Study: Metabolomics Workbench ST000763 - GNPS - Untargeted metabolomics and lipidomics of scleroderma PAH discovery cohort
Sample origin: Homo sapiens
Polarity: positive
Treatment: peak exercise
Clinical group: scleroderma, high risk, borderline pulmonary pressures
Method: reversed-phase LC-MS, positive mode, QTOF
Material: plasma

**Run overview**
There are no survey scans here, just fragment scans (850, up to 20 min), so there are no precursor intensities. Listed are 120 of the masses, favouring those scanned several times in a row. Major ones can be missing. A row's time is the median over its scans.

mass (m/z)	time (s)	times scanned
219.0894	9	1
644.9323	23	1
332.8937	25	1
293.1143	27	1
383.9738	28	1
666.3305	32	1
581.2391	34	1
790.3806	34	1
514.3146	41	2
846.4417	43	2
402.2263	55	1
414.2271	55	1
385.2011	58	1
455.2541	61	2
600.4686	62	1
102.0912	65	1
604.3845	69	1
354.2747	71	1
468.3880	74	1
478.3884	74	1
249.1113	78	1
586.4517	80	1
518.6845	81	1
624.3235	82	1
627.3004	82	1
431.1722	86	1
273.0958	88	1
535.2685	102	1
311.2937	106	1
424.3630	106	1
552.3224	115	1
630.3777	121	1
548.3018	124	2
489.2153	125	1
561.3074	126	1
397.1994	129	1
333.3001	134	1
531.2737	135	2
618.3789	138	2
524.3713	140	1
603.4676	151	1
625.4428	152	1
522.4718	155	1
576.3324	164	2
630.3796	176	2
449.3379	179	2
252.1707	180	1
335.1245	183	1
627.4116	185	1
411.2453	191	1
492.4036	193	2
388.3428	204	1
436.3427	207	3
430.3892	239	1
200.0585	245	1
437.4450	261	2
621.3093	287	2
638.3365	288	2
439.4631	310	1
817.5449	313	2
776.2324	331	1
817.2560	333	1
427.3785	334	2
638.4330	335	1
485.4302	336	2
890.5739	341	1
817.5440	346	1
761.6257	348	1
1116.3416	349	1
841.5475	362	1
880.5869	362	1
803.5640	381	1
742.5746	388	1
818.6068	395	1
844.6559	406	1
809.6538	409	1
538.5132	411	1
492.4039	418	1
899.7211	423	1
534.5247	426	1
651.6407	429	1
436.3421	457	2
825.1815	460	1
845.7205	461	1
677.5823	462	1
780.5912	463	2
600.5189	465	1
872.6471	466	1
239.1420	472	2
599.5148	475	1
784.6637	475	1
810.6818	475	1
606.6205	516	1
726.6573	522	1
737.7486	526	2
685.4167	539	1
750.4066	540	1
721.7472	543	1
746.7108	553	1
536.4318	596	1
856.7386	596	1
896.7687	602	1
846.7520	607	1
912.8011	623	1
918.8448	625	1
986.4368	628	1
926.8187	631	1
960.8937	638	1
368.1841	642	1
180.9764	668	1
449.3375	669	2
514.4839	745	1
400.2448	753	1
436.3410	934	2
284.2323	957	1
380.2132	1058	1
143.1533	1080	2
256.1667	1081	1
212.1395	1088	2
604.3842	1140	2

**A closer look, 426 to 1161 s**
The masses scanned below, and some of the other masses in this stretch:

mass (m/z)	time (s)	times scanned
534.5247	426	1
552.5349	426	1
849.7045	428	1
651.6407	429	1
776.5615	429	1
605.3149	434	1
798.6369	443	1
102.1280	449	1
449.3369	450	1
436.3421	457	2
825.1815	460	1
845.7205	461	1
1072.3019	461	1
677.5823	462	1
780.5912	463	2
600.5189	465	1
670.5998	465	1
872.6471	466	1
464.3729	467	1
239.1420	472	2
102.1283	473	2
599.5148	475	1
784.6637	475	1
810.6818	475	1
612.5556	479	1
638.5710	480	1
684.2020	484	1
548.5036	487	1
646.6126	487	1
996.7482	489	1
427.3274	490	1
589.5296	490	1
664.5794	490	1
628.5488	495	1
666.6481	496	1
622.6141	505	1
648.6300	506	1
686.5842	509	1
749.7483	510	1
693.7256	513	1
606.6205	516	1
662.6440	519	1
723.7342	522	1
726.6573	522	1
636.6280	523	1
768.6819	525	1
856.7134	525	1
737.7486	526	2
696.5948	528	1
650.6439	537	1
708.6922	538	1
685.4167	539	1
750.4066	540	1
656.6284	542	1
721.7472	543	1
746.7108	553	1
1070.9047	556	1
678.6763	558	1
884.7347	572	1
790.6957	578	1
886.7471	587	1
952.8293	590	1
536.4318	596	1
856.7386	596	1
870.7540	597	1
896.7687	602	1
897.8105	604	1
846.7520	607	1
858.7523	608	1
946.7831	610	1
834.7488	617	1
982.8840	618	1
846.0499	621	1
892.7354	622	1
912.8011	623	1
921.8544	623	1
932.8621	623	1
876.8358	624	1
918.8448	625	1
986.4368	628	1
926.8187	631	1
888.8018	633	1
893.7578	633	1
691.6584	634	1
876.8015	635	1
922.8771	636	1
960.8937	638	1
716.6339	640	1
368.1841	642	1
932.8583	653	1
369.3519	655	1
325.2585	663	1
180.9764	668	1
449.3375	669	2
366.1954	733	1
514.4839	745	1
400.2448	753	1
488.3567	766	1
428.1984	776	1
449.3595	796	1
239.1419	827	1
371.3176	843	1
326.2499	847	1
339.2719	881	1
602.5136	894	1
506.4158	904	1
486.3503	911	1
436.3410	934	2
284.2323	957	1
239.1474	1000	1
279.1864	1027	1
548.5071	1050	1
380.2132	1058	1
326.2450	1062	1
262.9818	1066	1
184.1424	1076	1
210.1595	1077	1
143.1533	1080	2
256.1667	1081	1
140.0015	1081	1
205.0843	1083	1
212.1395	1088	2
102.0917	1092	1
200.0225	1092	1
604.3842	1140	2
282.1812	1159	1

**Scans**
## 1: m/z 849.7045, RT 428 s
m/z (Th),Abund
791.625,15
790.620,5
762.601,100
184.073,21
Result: Ion formula C47H98N2O8P+; adduct and structure open.
Peak assignments: 791.625 C43H88N2O8P+ loss of C4H10; 762.601 C42H85NO8P+ loss of C5H13N; 184.073 C5H15NO4P+

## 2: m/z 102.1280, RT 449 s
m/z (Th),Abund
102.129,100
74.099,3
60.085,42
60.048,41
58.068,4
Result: Ion formula probably C6H16N+.

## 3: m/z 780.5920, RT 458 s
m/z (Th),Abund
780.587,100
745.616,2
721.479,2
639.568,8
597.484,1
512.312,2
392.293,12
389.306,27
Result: Tentatively the lipid PE O-40:5 (C45H82NO7P, [M+H]+).
Peak assignments: 780.587 precursor; 597.484 C32H70O7P+; 512.312 C27H47NO6P+; 392.293 C20H43NO4P+; 389.306 C25H41O3+

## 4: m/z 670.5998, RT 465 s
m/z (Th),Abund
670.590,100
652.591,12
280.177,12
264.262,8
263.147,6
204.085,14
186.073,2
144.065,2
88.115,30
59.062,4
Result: Ion formula probably C40H80NO6+.

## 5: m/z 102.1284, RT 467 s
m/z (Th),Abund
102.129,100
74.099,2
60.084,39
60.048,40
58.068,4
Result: Ion formula probably C6H16N+.

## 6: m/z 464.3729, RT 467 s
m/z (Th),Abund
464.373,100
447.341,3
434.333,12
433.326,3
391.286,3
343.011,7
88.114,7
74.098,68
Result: Ion formula probably C28H50NO4+. This scan alone may not settle the call.

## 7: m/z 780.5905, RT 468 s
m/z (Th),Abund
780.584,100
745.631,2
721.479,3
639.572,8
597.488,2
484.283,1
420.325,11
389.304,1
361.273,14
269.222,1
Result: Neutral losses: C2H8NO4P to 639.572. No confident formula. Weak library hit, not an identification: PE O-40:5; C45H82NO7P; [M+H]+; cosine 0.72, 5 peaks.

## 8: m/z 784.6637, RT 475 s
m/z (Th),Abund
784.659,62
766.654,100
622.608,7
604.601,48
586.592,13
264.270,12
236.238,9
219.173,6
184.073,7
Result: Formula C46H89NO8 ([M+H]+), rings plus double bonds: 3. No structure assigned.
Peak assignments: 784.659 precursor; 766.654 C46H88NO7+ loss of H2O; 604.601 C40H78NO2+; 586.592 C40H76NO+; 264.270 C18H34N+; 236.238 C16H30N+

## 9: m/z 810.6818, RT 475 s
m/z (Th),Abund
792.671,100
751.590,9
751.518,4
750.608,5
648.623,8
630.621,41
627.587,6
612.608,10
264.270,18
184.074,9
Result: Tentatively the lipid HexCer 42:2;O2 (C48H91NO8, [M+H]+).
Peak assignments: 792.671 C48H90NO7+ loss of H2O; 630.621 C42H80NO2+; 612.608 C42H78NO+; 264.270 C18H34N+

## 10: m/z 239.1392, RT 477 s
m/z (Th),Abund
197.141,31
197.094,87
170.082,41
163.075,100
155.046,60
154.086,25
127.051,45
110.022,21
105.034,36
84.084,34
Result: No confident formula. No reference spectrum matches.

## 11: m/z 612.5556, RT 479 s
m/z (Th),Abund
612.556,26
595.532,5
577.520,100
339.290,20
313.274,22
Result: Ion C37H74NO5+, likely [M+NH4]+ of C37H70O5; structure open.
Peak assignments: 612.556 precursor; 595.532 C37H71O5+ loss of NH3; 577.520 C37H69O4+ loss of H2O + NH3; 339.290 C21H39O3+; 313.274 C19H37O3+

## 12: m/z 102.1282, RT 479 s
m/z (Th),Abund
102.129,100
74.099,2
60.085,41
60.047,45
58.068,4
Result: Ion formula probably C6H16N+.

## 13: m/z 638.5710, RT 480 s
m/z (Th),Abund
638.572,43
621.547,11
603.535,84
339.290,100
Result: Ion C39H76NO5+, likely [M+NH4]+ of C39H72O5; structure open. Class: Glycerolipids.
Peak assignments: 638.572 precursor; 621.547 C39H73O5+ loss of NH3; 603.535 C39H71O4+ loss of H2O + NH3; 339.290 C21H39O3+

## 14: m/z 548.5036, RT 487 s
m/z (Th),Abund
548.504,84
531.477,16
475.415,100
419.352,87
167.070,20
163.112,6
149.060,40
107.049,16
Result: [M+NH4]+ of C35H62O3; probably Irganox 1076, CCCCCCCCCCCCCCCCCCOC(=O)CCc1cc(C(C)(C)C)c(O)c(C(C)(C)C)c1 or a near isomer.
Peak assignments: 548.504 precursor; 531.477 C35H63O3+ loss of NH3; 475.415 C31H55O3+ loss of C4H11N; 419.352 C27H47O3+; 167.070 C9H11O3+; 163.112 C11H15O+; 149.060 C9H9O2+; 107.049 C7H7O+
Possible structures for C35H62O3 [M+NH4]+ (probability): Irganox 1076, CCCCCCCCCCCCCCCCCCOC(=O)CCc1cc(C(C)(C)C)c(O)c(C(C)(C)C)c1: 0.39; octadecyl 3-(2,3-ditert-butyl-4-hydroxyphenyl)propanoate, CCCCCCCCCCCCCCCCCCOC(=O)CCc1ccc(O)c(C(C)(C)C)c1C(C)(C)C: 0.03; other: 0.58

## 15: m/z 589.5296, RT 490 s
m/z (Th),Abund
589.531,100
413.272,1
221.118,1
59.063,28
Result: Ion formula C37H69N2O3+; adduct and structure open. Another ion of the same compound would help confirm this.

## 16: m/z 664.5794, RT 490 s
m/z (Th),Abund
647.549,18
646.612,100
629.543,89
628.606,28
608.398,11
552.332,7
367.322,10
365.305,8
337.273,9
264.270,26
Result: Neutral losses: H2O + NH3 to 629.543, HCl to 628.606. No confident formula. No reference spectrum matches.

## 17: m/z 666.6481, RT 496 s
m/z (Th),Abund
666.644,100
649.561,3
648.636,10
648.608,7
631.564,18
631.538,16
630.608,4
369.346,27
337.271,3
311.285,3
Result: Reads as inorganic or metal-containing ion. This scan alone may not settle the call.

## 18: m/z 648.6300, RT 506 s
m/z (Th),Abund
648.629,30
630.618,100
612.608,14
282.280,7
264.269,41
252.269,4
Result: Level 3: Cer 18:1;O2/24:1 | C42H81NO3 | [M+H]+. Double-bond positions are not determined.
Peak assignments: 648.629 precursor; 630.618 C42H80NO2+ loss of H2O; 612.608 C42H78NO+ loss of 2 H2O; 282.280 C18H36NO+; 264.269 C18H34N+; 252.269 C17H34N+

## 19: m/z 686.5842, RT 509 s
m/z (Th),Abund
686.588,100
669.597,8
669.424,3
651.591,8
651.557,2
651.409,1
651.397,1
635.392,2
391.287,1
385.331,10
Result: Elutes with scan 18, and together they fit one molecule, C42H81NO3, as [M+H]+ there and [M+K]+ here. So this ion is probably C42H81KNO3+.

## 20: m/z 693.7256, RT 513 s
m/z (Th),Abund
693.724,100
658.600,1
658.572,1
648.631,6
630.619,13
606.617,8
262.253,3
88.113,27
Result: Reads as inorganic or metal-containing ion. This scan alone may not settle the call.

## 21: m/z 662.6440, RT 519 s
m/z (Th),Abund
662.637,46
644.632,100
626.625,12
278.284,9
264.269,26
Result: Ion formula probably C43H84NO3+. This scan alone may not settle the call.

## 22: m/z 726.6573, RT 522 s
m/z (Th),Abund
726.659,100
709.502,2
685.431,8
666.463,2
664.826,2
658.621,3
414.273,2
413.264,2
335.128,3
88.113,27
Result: Ion formula C44H88NO6+; adduct and structure open. This scan alone may not settle the call.

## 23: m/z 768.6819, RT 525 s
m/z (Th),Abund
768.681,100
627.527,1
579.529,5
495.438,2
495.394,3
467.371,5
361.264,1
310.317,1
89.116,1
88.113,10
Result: Low-mass fragments fit 88.113 C5H14N+. No confident formula. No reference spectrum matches.

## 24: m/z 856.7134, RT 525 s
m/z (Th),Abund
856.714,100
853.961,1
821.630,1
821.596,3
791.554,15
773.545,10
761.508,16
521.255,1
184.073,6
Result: Ion formula probably C50H99NO7P+.

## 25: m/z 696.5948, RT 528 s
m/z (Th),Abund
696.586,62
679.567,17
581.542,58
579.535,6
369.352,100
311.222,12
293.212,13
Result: Formula candidates: C45H78NO4+, score 0.53. The first would be C45H74O4 as [M+NH4]+. Under C45H78NO4+: assigned ions: 679.567 C45H75O4+, 579.535 C37H71O4+, 369.352 C27H45+, 311.222 C18H31O4+, 293.212 C18H29O3+. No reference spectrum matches.

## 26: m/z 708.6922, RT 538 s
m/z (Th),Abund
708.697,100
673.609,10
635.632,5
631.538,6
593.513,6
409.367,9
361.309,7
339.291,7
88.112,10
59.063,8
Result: Low-mass fragments fit 88.112 C5H14N+. No confident formula. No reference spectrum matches.

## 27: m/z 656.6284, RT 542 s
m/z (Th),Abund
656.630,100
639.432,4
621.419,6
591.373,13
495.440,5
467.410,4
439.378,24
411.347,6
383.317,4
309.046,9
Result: Ion formula probably C42H83NNaO2+. Another ion of the same compound would help confirm this.

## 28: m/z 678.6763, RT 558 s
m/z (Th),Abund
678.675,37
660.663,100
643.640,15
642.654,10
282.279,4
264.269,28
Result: Tentatively the lipid Cer 44:1;O2 (C44H87NO3, [M+H]+).
Peak assignments: 678.675 precursor; 660.663 C44H86NO2+ loss of H2O; 643.640 C44H83O2+ loss of H2O + NH3; 642.654 C44H84NO+ loss of 2 H2O; 282.279 C18H36NO+; 264.269 C18H34N+

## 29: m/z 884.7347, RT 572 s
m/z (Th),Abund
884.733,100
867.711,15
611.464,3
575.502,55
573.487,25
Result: Ion formula probably C55H98NO7+.
Peak assignments: 884.733 precursor; 867.711 C55H95O7+ loss of NH3; 575.502 C37H67O4+; 573.487 C37H65O4+

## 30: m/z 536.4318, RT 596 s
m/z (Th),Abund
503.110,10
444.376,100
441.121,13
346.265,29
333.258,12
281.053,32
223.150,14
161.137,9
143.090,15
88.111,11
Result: No confident formula. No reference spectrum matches.

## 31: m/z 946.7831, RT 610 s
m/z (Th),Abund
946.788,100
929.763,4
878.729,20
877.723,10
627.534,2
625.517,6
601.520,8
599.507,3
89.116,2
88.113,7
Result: Ion formula C61H104NO6+; adduct and structure open.
Peak assignments: 946.788 precursor; 929.763 C61H101O6+ loss of NH3; 878.729 C56H96NO6+ loss of C5H8; 877.723 C56H95NO6+•; 627.534 C41H71O4+; 625.517 C41H69O4+; 601.520 C39H69O4+

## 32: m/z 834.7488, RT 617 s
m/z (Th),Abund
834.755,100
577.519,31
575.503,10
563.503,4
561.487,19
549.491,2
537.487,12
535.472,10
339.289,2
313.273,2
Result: Ion C52H100NO6+, likely [M+NH4]+ of C52H96O6; structure open.
Peak assignments: 834.755 precursor; 577.519 C37H69O4+; 575.503 C37H67O4+; 563.503 C36H67O4+; 561.487 C36H65O4+; 549.491 C35H65O4+; 537.487 C34H65O4+; 535.472 C34H63O4+; 339.289 C21H39O3+; 313.273 C19H37O3+

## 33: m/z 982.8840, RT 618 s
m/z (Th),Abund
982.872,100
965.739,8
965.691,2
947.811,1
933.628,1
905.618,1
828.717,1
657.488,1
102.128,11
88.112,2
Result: Ion formula probably C63H116NO6+. This scan alone may not settle the call.

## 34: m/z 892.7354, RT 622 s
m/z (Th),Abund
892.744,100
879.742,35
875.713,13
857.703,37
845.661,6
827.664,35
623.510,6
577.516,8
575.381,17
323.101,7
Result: Neutral losses: NH3 to 875.713, H2O + NH3 to 857.703. No confident formula. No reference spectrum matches.

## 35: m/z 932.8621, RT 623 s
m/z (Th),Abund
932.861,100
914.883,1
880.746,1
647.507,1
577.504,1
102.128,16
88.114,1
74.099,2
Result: Ion formula probably C59H114NO6+. This scan alone may not settle the call.

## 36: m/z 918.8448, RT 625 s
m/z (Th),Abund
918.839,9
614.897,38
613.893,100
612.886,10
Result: Ion formula probably C58H112NO6+. This scan alone may not settle the call. Some main peaks are unassigned, so the spectrum may be mixed.

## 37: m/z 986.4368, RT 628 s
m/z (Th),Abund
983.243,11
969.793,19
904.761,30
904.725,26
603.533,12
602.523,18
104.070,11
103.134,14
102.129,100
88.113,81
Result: Low-mass fragments fit 88.113 C5H14N+. No confident formula. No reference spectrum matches.

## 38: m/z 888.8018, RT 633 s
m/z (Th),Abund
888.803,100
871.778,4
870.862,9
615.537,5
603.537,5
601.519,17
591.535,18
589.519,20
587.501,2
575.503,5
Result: Lipid: TG 53:3 (C56H102O6, [M+NH4]+).
Peak assignments: 888.803 precursor; 871.778 C56H103O6+ loss of NH3; 615.537 C40H71O4+; 603.537 C39H71O4+; 601.519 C39H69O4+; 591.535 C38H71O4+; 589.519 C38H69O4+; 575.503 C37H67O4+

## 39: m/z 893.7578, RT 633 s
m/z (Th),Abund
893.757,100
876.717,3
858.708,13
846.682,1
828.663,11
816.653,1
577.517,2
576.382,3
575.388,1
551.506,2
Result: Comes out with scan 38, and together they fit one molecule, C56H102O6, as [M+NH4]+ there and [M+Na]+ here. The ion is then C56H102NaO6+.

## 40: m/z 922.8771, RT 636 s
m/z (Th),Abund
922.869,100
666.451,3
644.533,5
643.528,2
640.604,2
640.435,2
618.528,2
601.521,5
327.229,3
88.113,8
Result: Low-mass fragments fit 88.113 C5H14N+. No confident formula. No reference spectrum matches.

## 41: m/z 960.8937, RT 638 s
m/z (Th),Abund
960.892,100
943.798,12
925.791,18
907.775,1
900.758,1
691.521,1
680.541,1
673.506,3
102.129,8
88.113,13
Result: Ion formula probably C61H118NO6+.

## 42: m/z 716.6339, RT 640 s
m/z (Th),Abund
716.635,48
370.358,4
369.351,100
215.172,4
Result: cholesteryl ester; CE 22:5; C49H78O2; [M+NH4]+.
Peak assignments: 716.635 precursor; 369.351 C27H45+

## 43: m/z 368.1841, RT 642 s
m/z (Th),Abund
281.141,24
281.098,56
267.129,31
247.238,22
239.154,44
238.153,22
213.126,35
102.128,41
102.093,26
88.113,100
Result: Low-mass fragments fit 102.128 C6H16N+, 88.113 C5H14N+. No confident formula. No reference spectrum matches.

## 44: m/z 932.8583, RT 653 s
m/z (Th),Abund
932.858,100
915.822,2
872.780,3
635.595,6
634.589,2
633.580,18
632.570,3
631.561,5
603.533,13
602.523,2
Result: Level 3: C59H110O6 | [M+NH4]+ | TG 56:2 or isomer.
Peak assignments: 932.858 precursor; 635.595 C41H79O4+; 633.580 C41H77O4+; 603.533 C39H71O4+

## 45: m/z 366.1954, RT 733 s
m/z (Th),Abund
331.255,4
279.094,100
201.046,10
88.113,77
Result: Low-mass fragments fit 88.113 C5H14N+. Formula candidates: C25H24N3+, score 0.20. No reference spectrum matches.

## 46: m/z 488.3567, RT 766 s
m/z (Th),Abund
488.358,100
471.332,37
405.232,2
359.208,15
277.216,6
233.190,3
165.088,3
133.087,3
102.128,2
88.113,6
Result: Tentatively CC(C)(C)CC(C)(C)c1ccc(OCCOCCOCCOCCOCCOCCO)cc1 or a related isomer (C26H46O7, [M+NH4]+).
Peak assignments: 488.358 precursor; 471.332 C26H47O7+ loss of NH3; 359.208 C18H31O7+; 233.190 C16H25O+
Possible structures for C26H46O7 [M+NH4]+ (probability): CC(C)(C)CC(C)(C)c1ccc(OCCOCCOCCOCCOCCOCCO)cc1: 0.45; other: 0.55

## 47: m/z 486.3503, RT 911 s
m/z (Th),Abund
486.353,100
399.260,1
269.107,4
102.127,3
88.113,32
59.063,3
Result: Low-mass fragments fit 102.127 C6H16N+, 88.113 C5H14N+. No confident formula. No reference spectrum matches.

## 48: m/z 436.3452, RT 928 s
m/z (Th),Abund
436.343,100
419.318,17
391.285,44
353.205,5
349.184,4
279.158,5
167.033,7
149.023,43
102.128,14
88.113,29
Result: Low-mass fragments fit 102.128 C6H16N+, 88.113 C5H14N+. No confident formula. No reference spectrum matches.

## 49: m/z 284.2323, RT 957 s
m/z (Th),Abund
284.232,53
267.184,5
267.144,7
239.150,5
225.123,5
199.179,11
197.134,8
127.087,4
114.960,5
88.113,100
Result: Low-mass fragments fit 88.113 C5H14N+. Formula candidates: C15H30N3O2+, score 0.09. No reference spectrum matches.

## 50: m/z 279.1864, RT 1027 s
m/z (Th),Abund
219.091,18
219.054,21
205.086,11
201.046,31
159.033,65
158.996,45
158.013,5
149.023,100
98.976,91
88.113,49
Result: Probably not a sample metabolite as such: calcium adduct ion, CaC12H31O4+.

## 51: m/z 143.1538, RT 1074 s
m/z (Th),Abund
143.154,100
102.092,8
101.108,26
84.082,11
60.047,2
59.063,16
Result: Ion C8H19N2+, likely [M+H]+ of C8H18N2; structure open. Class: Organonitrogen compounds.
Peak assignments: 143.154 precursor; 101.108 C5H13N2+ loss of C3H6; 84.082 C5H10N+ loss of C3H9N
Possible structures for C8H18N2 [M+H]+ (probability): N,N'-di(propan-2-yl)ethene-1,2-diamine, CC(C)NC=CNC(C)C: 0.06; N,N'-di(propan-2-yl)ethanimidamide, CC(=NC(C)C)NC(C)C: 0.06; other: 0.88

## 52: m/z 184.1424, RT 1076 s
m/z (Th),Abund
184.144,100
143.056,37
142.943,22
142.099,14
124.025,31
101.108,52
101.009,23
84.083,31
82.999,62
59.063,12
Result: Low-mass fragments fit 101.108 C5H13N2+. No confident formula. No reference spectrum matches.

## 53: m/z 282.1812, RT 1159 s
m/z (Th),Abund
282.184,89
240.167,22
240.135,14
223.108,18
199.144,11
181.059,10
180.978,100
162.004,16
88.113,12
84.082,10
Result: Neutral losses: C3H6 to 240.135, C3H9N to 223.108. No confident formula. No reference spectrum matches.

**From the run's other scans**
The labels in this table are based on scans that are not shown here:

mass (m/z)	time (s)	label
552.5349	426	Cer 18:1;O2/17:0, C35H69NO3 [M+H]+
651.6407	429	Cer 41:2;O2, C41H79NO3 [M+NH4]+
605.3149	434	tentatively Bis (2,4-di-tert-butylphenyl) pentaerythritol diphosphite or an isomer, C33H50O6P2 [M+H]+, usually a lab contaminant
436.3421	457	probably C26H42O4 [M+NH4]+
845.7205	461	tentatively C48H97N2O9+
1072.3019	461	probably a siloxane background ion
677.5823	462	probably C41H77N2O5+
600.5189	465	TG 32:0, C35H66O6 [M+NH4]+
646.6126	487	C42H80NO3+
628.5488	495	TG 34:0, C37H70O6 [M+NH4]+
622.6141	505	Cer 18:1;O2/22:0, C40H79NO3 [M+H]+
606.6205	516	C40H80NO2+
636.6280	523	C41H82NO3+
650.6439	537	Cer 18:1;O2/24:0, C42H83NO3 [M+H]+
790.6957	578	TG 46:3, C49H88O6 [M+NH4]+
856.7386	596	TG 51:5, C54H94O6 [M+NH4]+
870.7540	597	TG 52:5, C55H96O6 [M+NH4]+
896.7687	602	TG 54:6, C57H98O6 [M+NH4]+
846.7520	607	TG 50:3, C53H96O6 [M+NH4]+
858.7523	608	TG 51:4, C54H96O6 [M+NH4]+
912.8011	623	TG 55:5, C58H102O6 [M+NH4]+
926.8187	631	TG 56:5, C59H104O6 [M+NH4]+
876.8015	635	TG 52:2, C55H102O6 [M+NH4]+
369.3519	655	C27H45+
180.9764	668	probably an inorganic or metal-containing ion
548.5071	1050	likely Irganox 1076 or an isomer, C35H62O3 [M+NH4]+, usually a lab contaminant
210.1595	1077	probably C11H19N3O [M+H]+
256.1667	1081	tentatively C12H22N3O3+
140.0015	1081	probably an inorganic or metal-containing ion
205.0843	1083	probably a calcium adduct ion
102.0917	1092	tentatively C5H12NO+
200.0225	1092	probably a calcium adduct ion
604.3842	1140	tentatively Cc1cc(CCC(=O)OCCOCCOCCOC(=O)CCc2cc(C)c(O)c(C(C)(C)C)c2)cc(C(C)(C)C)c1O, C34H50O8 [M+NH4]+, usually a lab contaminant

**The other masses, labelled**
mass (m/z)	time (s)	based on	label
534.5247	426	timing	probably [M+H-H2O]+ of the molecule that gives 552.5349 (Cer 18:1;O2/17:0)
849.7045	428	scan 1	C47H98N2O8P+
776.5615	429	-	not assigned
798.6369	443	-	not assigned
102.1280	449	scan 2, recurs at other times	tentatively C6H16N+ (perhaps background, or a peak's tail)
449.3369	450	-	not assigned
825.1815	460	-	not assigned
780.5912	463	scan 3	tentatively PE O-40:5, C45H82NO7P [M+H]+
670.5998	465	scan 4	tentatively C40H80NO6+
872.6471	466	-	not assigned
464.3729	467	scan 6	tentatively C28H50NO4+
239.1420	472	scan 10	not assigned
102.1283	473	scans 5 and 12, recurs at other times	tentatively C6H16N+ (perhaps background, or a peak's tail)
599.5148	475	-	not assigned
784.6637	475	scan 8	probably C46H89NO8 [M+H]+
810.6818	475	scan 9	tentatively HexCer 42:2;O2, C48H91NO8 [M+H]+
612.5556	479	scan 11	probably C37H70O5 [M+NH4]+
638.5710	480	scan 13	probably C39H72O5 [M+NH4]+
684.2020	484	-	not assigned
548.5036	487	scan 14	likely Irganox 1076 or an isomer, C35H62O3 [M+NH4]+, usually a lab contaminant
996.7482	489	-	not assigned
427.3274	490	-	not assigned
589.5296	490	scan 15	probably C37H69N2O3+
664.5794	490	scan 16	not assigned
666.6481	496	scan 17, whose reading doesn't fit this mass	not assigned
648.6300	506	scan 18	Cer 18:1;O2/24:1, C42H81NO3 [M+H]+
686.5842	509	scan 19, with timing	probably [M+K]+ of the molecule that gives 648.6300 (Cer 18:1;O2/24:1)
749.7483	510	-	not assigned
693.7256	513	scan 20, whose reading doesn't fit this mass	not assigned
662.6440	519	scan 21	tentatively C43H84NO3+
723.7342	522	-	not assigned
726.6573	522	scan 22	probably C44H88NO6+
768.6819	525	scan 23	not assigned
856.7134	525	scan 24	tentatively C50H99NO7P+
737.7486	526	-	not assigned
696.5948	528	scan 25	not assigned
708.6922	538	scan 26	not assigned
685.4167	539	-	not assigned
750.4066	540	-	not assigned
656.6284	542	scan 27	tentatively C42H83NNaO2+
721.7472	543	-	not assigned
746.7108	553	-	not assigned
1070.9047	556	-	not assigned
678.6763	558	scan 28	tentatively Cer 44:1;O2, C44H87NO3 [M+H]+
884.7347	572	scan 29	tentatively C55H98NO7+
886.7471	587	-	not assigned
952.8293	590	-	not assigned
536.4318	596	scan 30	not assigned
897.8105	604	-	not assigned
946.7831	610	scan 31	C61H104NO6+
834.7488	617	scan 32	probably C52H96O6 [M+NH4]+
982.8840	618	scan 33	tentatively C63H116NO6+
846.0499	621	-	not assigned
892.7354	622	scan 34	not assigned
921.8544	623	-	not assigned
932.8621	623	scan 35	tentatively C59H114NO6+
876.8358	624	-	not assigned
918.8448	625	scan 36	tentatively C58H112NO6+ (the spectrum may be mixed)
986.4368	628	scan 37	not assigned
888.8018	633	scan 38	TG 53:3, C56H102O6 [M+NH4]+
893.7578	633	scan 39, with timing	probably [M+Na]+ of the molecule that gives 888.8018 (TG 53:3)
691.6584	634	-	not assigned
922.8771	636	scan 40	not assigned
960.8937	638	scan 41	tentatively C61H118NO6+
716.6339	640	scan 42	CE 22:5, C49H78O2 [M+NH4]+
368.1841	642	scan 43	not assigned
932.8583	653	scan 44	tentatively TG 56:2 or an isomer, C59H110O6 [M+NH4]+
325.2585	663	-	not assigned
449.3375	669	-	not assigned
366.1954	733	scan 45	not assigned
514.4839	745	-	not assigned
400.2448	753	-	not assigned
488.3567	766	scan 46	tentatively CC(C)(C)CC(C)(C)c1ccc(OCCOCCOCCOCCOCCOCCO)cc1 or an isomer, C26H46O7 [M+NH4]+, usually a lab contaminant
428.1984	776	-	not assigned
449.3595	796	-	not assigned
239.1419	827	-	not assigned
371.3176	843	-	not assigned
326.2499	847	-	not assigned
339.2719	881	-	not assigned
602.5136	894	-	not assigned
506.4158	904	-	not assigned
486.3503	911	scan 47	not assigned
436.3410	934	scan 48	not assigned
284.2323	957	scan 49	not assigned
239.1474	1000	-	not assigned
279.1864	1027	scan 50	probably a calcium adduct ion
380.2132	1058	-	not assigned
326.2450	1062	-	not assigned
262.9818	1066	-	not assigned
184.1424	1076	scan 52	not assigned
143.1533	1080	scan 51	probably C8H18N2 [M+H]+
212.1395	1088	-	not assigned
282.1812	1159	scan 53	not assigned

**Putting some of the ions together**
- At 426 s, 2 masses probably come from one molecule, Cer 18:1;O2/17:0 (C35H69NO3): 552.5349 [M+H]+ and 534.5247 [M+H-H2O]+.
- At 506 s, 2 masses probably come from one molecule, Cer 18:1;O2/24:1 (C42H81NO3): 648.6300 [M+H]+ and 686.5842 [M+K]+.
- At 633 s, 2 masses probably come from one molecule, TG 53:3 (C56H102O6): 888.8018 [M+NH4]+ and 893.7578 [M+Na]+.